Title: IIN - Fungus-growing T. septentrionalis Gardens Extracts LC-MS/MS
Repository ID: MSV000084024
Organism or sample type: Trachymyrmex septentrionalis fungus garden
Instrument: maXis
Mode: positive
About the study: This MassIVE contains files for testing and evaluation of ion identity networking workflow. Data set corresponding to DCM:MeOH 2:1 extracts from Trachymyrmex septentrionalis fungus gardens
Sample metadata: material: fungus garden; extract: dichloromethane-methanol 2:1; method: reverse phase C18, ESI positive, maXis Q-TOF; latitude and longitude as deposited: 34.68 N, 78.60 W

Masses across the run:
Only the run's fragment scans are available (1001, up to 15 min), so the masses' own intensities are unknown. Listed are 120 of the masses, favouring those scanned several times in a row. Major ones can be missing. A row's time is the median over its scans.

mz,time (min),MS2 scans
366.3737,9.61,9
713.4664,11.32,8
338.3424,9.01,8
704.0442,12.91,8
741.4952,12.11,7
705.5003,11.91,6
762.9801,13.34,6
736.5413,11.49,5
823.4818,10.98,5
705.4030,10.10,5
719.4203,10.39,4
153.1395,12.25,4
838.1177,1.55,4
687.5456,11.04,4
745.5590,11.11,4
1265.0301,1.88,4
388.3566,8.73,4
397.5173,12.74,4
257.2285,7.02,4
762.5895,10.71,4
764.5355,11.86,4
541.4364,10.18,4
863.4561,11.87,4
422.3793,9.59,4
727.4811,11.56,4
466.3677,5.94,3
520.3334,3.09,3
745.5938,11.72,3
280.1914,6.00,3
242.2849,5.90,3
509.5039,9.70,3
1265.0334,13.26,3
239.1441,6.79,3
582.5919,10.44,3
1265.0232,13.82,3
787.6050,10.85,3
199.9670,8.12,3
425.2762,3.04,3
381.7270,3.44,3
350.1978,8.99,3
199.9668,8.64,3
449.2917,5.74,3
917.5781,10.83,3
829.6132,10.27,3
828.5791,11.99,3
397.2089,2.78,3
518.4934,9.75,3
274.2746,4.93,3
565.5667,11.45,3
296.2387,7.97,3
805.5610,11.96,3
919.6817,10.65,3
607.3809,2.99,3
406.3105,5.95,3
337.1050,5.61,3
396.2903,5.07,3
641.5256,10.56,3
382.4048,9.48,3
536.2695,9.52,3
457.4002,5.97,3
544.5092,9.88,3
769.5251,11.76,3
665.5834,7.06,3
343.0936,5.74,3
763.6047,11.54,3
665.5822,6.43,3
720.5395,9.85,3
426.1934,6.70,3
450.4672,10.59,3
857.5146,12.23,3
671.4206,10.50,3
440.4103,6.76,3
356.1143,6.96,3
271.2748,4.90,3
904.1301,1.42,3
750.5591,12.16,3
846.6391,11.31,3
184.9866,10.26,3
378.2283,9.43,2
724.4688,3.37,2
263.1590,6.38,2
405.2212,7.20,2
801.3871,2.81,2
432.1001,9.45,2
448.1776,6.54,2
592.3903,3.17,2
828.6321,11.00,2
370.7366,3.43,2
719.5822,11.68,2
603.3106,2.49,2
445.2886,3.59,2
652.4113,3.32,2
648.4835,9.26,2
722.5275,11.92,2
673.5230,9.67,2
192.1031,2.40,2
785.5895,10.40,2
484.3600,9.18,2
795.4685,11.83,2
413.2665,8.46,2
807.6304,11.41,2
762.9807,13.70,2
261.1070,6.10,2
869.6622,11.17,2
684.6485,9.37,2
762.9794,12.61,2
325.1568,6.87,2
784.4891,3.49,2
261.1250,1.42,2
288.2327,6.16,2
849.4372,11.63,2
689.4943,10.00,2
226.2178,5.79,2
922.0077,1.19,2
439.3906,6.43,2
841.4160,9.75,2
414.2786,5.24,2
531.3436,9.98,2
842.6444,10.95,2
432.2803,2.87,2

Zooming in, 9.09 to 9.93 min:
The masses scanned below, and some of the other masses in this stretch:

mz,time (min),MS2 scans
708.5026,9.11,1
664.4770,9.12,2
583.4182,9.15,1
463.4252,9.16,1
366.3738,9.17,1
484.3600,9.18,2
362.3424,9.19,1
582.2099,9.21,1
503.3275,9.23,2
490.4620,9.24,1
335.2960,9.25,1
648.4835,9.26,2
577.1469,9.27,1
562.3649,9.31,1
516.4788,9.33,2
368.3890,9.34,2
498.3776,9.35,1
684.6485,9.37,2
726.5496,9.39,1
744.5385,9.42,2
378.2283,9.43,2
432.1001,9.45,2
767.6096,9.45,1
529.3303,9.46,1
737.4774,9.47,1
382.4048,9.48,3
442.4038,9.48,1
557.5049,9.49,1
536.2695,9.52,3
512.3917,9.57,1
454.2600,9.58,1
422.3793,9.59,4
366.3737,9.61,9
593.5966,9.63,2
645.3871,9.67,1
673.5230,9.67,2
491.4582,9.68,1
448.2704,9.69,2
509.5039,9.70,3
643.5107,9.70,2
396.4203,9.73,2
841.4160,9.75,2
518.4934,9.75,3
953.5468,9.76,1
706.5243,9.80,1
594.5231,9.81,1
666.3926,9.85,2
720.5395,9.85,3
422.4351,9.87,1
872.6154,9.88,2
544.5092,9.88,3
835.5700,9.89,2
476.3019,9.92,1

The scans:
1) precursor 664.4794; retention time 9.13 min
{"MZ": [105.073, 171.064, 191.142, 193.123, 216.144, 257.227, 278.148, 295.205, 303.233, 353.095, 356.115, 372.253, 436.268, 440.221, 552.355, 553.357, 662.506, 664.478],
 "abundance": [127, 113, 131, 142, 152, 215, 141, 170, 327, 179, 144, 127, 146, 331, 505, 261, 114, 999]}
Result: Candidate ion formulas, none certain: C38H66NO8+ 0.35.

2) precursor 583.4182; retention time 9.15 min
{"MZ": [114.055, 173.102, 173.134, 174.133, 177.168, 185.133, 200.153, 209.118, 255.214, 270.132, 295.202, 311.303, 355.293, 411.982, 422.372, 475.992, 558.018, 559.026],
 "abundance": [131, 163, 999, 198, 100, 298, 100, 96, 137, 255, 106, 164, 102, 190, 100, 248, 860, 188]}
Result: Small ions: 173.102 C6H13N4O2+, 114.055 C5H8NO2+.

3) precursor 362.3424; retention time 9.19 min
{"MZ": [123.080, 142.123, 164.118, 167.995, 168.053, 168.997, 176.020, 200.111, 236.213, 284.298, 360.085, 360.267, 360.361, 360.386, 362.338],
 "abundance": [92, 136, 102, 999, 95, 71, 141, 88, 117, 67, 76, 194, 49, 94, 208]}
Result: Best ion formula, uncertain: C24H44NO+. This scan alone may not settle the call. Much of the strong signal is not assigned to this ion.

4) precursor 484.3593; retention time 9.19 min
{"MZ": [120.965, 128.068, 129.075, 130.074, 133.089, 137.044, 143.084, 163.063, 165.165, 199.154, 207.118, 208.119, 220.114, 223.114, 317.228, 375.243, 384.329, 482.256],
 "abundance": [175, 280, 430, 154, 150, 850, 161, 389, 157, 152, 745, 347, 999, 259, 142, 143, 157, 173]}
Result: Small ions: 165.165 C12H21+.

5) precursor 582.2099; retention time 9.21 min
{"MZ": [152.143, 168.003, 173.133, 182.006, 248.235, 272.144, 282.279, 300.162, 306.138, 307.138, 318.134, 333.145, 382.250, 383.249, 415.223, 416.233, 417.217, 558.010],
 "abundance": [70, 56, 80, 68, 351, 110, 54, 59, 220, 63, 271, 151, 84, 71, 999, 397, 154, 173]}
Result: Small ions: 173.133 C13H17+, 152.143 C10H18N+.

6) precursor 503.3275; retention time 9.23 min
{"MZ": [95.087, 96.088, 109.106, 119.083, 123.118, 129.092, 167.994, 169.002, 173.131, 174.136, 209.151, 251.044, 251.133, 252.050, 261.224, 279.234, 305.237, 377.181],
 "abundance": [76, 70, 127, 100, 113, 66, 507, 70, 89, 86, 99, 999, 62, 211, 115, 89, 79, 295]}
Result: Small ions: 129.092 C7H13O2+.

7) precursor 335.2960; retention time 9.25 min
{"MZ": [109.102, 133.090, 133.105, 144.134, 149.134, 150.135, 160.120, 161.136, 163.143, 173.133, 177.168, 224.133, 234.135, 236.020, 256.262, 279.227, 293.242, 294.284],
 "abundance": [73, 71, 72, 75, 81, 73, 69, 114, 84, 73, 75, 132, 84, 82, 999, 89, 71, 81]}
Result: Small ions: 149.134 C11H17+, 109.102 C8H13+.

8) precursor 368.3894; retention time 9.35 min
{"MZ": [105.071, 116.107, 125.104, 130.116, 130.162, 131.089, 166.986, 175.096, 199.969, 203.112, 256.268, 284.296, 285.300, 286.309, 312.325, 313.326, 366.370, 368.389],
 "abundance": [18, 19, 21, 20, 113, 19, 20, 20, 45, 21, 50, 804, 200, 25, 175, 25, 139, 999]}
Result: Ion C24H50NO+, likely [M+H]+ of C24H49NO; structure open. (p = 0.90). Class: Fatty Acyls. This scan alone may not settle the call.
Peak assignments: 284.296: C18H38NO+ (loss of C6H12); 312.325: C20H42NO+ (loss of C4H8); 368.389: C24H50NO+ precursor

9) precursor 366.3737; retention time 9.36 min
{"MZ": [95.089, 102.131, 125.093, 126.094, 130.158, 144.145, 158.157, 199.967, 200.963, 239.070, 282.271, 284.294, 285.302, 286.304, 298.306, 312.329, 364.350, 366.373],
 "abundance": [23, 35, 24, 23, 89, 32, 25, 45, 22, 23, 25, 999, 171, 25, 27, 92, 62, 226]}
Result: Ion C24H48NO+, likely [M+H]+ of C24H47NO; structure open. This scan alone may not settle the call. (p = 0.73).
Peak assignments: 130.158: C8H20N+; 284.294: C18H38NO+ (loss of C6H10); 366.373: C24H48NO+ precursor

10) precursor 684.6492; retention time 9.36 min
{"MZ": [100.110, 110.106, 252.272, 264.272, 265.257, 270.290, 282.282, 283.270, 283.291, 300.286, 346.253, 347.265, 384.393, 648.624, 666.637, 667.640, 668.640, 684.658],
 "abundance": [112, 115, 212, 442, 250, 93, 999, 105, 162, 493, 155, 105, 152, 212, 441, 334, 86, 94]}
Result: Ion formula C42H86NO5+; adduct and structure open. Much of the strong signal is not assigned to this ion.

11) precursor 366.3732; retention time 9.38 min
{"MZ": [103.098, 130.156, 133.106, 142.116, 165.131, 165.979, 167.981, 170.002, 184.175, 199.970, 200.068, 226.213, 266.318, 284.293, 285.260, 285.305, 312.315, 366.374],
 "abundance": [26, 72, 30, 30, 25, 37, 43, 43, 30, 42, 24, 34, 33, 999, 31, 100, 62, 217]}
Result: Ion C24H48NO+, likely [M+H]+ of C24H47NO; structure open. This scan alone may not settle the call. (p = 0.73).
Peak assignments: 284.293: C18H38NO+ (loss of C6H10); 366.374: C24H48NO+ precursor

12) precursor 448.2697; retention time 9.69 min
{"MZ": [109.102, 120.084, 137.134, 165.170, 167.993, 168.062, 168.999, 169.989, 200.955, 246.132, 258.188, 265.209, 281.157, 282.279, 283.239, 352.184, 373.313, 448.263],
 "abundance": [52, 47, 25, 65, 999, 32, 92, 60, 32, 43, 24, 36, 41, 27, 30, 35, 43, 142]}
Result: Best ion formula, uncertain: C26H42NOS2+. (p = 0.61).
Peak assignments: 109.102: C8H13+; 120.084: C5H14NS+; 167.993: C7H6NS2+; 246.132: C15H20NS+

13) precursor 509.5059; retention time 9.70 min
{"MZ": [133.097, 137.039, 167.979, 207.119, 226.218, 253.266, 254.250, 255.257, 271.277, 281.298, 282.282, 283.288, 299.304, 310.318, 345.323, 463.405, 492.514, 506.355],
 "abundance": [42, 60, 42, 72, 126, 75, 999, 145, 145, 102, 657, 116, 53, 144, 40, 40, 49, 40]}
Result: Ion formula C32H65N2O2+; adduct and structure open. This scan alone may not settle the call.

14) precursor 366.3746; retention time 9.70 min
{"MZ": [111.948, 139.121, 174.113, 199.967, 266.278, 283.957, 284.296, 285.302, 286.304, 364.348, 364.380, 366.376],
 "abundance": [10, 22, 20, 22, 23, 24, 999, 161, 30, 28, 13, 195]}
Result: [M+H]+ of C24H47NO; a weak lead is N-cyclohexyloctadecanamide, CCCCCCCCCCCCCCCCCC(=O)NC1CCCCC1 or something close to it. (p = 0.66).
Peak assignments: 284.296: C18H38NO+ (loss of C6H10); 366.376: C24H48NO+ precursor

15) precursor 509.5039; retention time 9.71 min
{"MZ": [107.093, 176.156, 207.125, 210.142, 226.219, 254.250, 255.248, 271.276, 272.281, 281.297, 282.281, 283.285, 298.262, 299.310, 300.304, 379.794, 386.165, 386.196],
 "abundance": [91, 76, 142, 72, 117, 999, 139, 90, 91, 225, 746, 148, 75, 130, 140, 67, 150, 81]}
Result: Ion formula C32H65N2O2+; adduct and structure open. This scan alone may not settle the call. Much of the strong signal is not assigned to this ion.

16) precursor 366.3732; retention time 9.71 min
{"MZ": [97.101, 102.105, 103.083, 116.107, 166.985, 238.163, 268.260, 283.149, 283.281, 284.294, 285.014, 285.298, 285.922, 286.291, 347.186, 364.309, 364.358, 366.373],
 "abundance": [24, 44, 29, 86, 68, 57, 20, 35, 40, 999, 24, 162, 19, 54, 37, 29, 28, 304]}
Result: Best ion formula, uncertain: C24H48NO+. This scan alone may not settle the call. (p = 0.79).
Peak assignments: 116.107: C6H14NO+; 284.294: C18H38NO+ (loss of C6H10); 366.373: C24H48NO+ precursor

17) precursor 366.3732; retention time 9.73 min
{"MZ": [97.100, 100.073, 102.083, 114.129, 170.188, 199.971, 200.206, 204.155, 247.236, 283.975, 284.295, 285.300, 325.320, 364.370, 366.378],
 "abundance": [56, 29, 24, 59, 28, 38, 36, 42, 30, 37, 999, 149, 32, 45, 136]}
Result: [M+H]+ of C24H47NO; probably N-cyclohexyloctadecanamide, CCCCCCCCCCCCCCCCCC(=O)NC1CCCCC1 or a near isomer. This scan alone may not settle the call. (p = 0.73).
Peak assignments: 284.295: C18H38NO+ (loss of C6H10)

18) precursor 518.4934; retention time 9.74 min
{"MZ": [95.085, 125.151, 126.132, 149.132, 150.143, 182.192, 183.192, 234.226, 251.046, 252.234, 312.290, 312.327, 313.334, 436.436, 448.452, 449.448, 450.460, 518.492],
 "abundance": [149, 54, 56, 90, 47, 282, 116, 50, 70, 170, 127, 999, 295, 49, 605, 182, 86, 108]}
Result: Best ion formula, uncertain: C34H64NO2+. This scan alone may not settle the call. (p = 0.78).
Peak assignments: 95.085: C7H11+; 149.132: C11H17+; 252.234: C16H30NO+; 312.290: C19H38NO2+; 312.327: C20H42NO+; 448.452: C30H58NO+ (loss of C4H6O); 518.492: C34H64NO2+ precursor

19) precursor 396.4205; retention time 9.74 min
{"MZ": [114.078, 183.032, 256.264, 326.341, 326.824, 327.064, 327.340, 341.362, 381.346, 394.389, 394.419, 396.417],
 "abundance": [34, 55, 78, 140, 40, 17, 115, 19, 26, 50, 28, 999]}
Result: Best ion formula, uncertain: C26H54NO+.

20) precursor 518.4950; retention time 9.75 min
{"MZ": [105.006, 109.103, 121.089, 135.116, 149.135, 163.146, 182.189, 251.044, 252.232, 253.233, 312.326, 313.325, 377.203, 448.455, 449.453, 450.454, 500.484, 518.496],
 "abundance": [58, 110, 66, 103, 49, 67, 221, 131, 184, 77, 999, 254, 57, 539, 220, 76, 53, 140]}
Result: Best ion formula, uncertain: C34H64NO2+. This scan alone may not settle the call. (p = 0.67).
Peak assignments: 135.116: C10H15+; 182.189: C12H24N+; 252.232: C16H30NO+; 312.326: C20H42NO+; 448.455: C30H58NO+ (loss of C4H6O); 500.484: C34H62NO+ (loss of H2O); 518.496: C34H64NO2+ precursor

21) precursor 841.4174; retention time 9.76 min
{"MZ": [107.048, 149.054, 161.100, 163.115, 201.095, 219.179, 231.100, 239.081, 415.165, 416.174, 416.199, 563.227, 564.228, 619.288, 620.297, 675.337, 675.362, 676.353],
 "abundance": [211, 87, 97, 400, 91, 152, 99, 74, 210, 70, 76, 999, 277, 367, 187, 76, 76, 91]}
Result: [M+H]+ of C49H60O12; best candidate, uncertain: CC(C)(C)c1cc(CCC(=O)OCC(COC(=O)CCc2ccc(O)cc2)(COC(=O)CCc2ccc(O)cc2)COC(=O)CCc2ccc(O)cc2)cc(C(C)(C)C)c1O. (p = 0.57). Class: Carboxylic acids and derivatives. This scan alone may not settle the call.
Peak assignments: 107.048: C7H7O+; 231.100: C14H15O3+; 563.227: C32H35O9+; 619.288: C36H43O9+; 675.362: C44H51O6+
Ranked candidates for C49H60O12 [M+H]+: 57% CC(C)(C)c1cc(CCC(=O)OCC(COC(=O)CCc2ccc(O)cc2)(COC(=O)CCc2ccc(O)cc2)COC(=O)CCc2ccc(O)cc2)cc(C(C)(C)C)c1O; 43% not listed

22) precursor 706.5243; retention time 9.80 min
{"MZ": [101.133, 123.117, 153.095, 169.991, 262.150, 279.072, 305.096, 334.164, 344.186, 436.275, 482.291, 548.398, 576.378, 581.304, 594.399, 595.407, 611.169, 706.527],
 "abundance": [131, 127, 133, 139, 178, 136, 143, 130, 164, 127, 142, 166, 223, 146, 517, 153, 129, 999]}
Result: Small ions: 123.117 C9H15+, 101.133 C7H17+.

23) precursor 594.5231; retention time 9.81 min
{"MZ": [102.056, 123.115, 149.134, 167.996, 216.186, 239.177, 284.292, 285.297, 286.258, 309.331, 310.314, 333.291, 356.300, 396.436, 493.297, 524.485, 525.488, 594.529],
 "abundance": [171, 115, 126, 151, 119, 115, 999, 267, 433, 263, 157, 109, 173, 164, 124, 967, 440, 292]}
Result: Best ion formula, uncertain: C40H68NO2+. Much of the strong signal is not assigned to this ion.

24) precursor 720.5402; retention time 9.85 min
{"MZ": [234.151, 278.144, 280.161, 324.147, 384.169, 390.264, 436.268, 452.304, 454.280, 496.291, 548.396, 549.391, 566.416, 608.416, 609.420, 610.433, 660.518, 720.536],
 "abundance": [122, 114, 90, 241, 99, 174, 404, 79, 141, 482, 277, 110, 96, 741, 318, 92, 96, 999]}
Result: Mass differences fit C2H4O2 to 660.518.

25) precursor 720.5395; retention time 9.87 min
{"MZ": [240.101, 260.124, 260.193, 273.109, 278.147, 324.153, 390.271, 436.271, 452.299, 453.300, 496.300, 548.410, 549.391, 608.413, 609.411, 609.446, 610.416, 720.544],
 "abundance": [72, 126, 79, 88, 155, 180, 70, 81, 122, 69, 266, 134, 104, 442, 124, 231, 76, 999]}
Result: No annotation.

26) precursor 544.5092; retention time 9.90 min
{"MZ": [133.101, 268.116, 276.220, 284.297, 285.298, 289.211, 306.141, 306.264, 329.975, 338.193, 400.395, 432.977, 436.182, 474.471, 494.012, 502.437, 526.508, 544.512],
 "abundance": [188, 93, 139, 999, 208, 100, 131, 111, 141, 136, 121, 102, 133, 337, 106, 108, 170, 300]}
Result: Best ion formula, uncertain: C36H66NO2+.

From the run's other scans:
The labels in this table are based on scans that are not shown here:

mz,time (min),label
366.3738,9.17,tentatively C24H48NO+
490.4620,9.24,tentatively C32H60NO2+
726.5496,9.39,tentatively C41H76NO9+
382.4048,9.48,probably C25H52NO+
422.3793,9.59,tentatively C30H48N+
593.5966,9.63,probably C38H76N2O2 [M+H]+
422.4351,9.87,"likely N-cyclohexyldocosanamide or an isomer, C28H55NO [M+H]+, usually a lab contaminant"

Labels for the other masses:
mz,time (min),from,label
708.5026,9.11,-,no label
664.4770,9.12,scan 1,no label
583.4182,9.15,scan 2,no label
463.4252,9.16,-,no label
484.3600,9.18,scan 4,no label
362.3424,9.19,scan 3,tentatively C24H44NO+ (the spectrum may be mixed)
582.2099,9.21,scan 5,no label
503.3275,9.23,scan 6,no label
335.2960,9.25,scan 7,no label
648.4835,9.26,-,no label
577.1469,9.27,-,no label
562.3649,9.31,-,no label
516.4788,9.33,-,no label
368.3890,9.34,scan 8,probably C24H49NO [M+H]+
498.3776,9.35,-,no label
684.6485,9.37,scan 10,probably C42H86NO5+ (the spectrum may be mixed)
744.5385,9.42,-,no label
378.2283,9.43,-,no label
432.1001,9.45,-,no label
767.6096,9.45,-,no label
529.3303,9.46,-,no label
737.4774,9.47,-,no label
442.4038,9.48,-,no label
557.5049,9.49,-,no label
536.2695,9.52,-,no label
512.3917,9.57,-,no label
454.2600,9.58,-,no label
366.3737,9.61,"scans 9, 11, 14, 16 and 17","likely N-cyclohexyloctadecanamide or an isomer, C24H47NO [M+H]+, usually a lab contaminant"
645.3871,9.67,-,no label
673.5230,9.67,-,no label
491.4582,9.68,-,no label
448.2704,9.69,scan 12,tentatively C26H42NOS2+
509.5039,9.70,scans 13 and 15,probably C32H65N2O2+
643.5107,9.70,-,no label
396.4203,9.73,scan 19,tentatively C26H54NO+
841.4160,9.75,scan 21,"tentatively CC(C)(C)c1cc(CCC(=O)OCC(COC(=O)CCc2ccc(O)cc2)(COC(=O)CCc2ccc(O)cc2)COC(=O)CCc2ccc(O)cc2)cc(C(C)(C)C)c1O, C49H60O12 [M+H]+, usually a lab contaminant"
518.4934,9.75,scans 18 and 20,tentatively C34H64NO2+
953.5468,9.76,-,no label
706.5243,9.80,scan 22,no label
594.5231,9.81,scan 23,tentatively C40H68NO2+ (the spectrum may be mixed)
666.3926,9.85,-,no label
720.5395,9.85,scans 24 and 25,no label
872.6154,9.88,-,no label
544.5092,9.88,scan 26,tentatively C36H66NO2+
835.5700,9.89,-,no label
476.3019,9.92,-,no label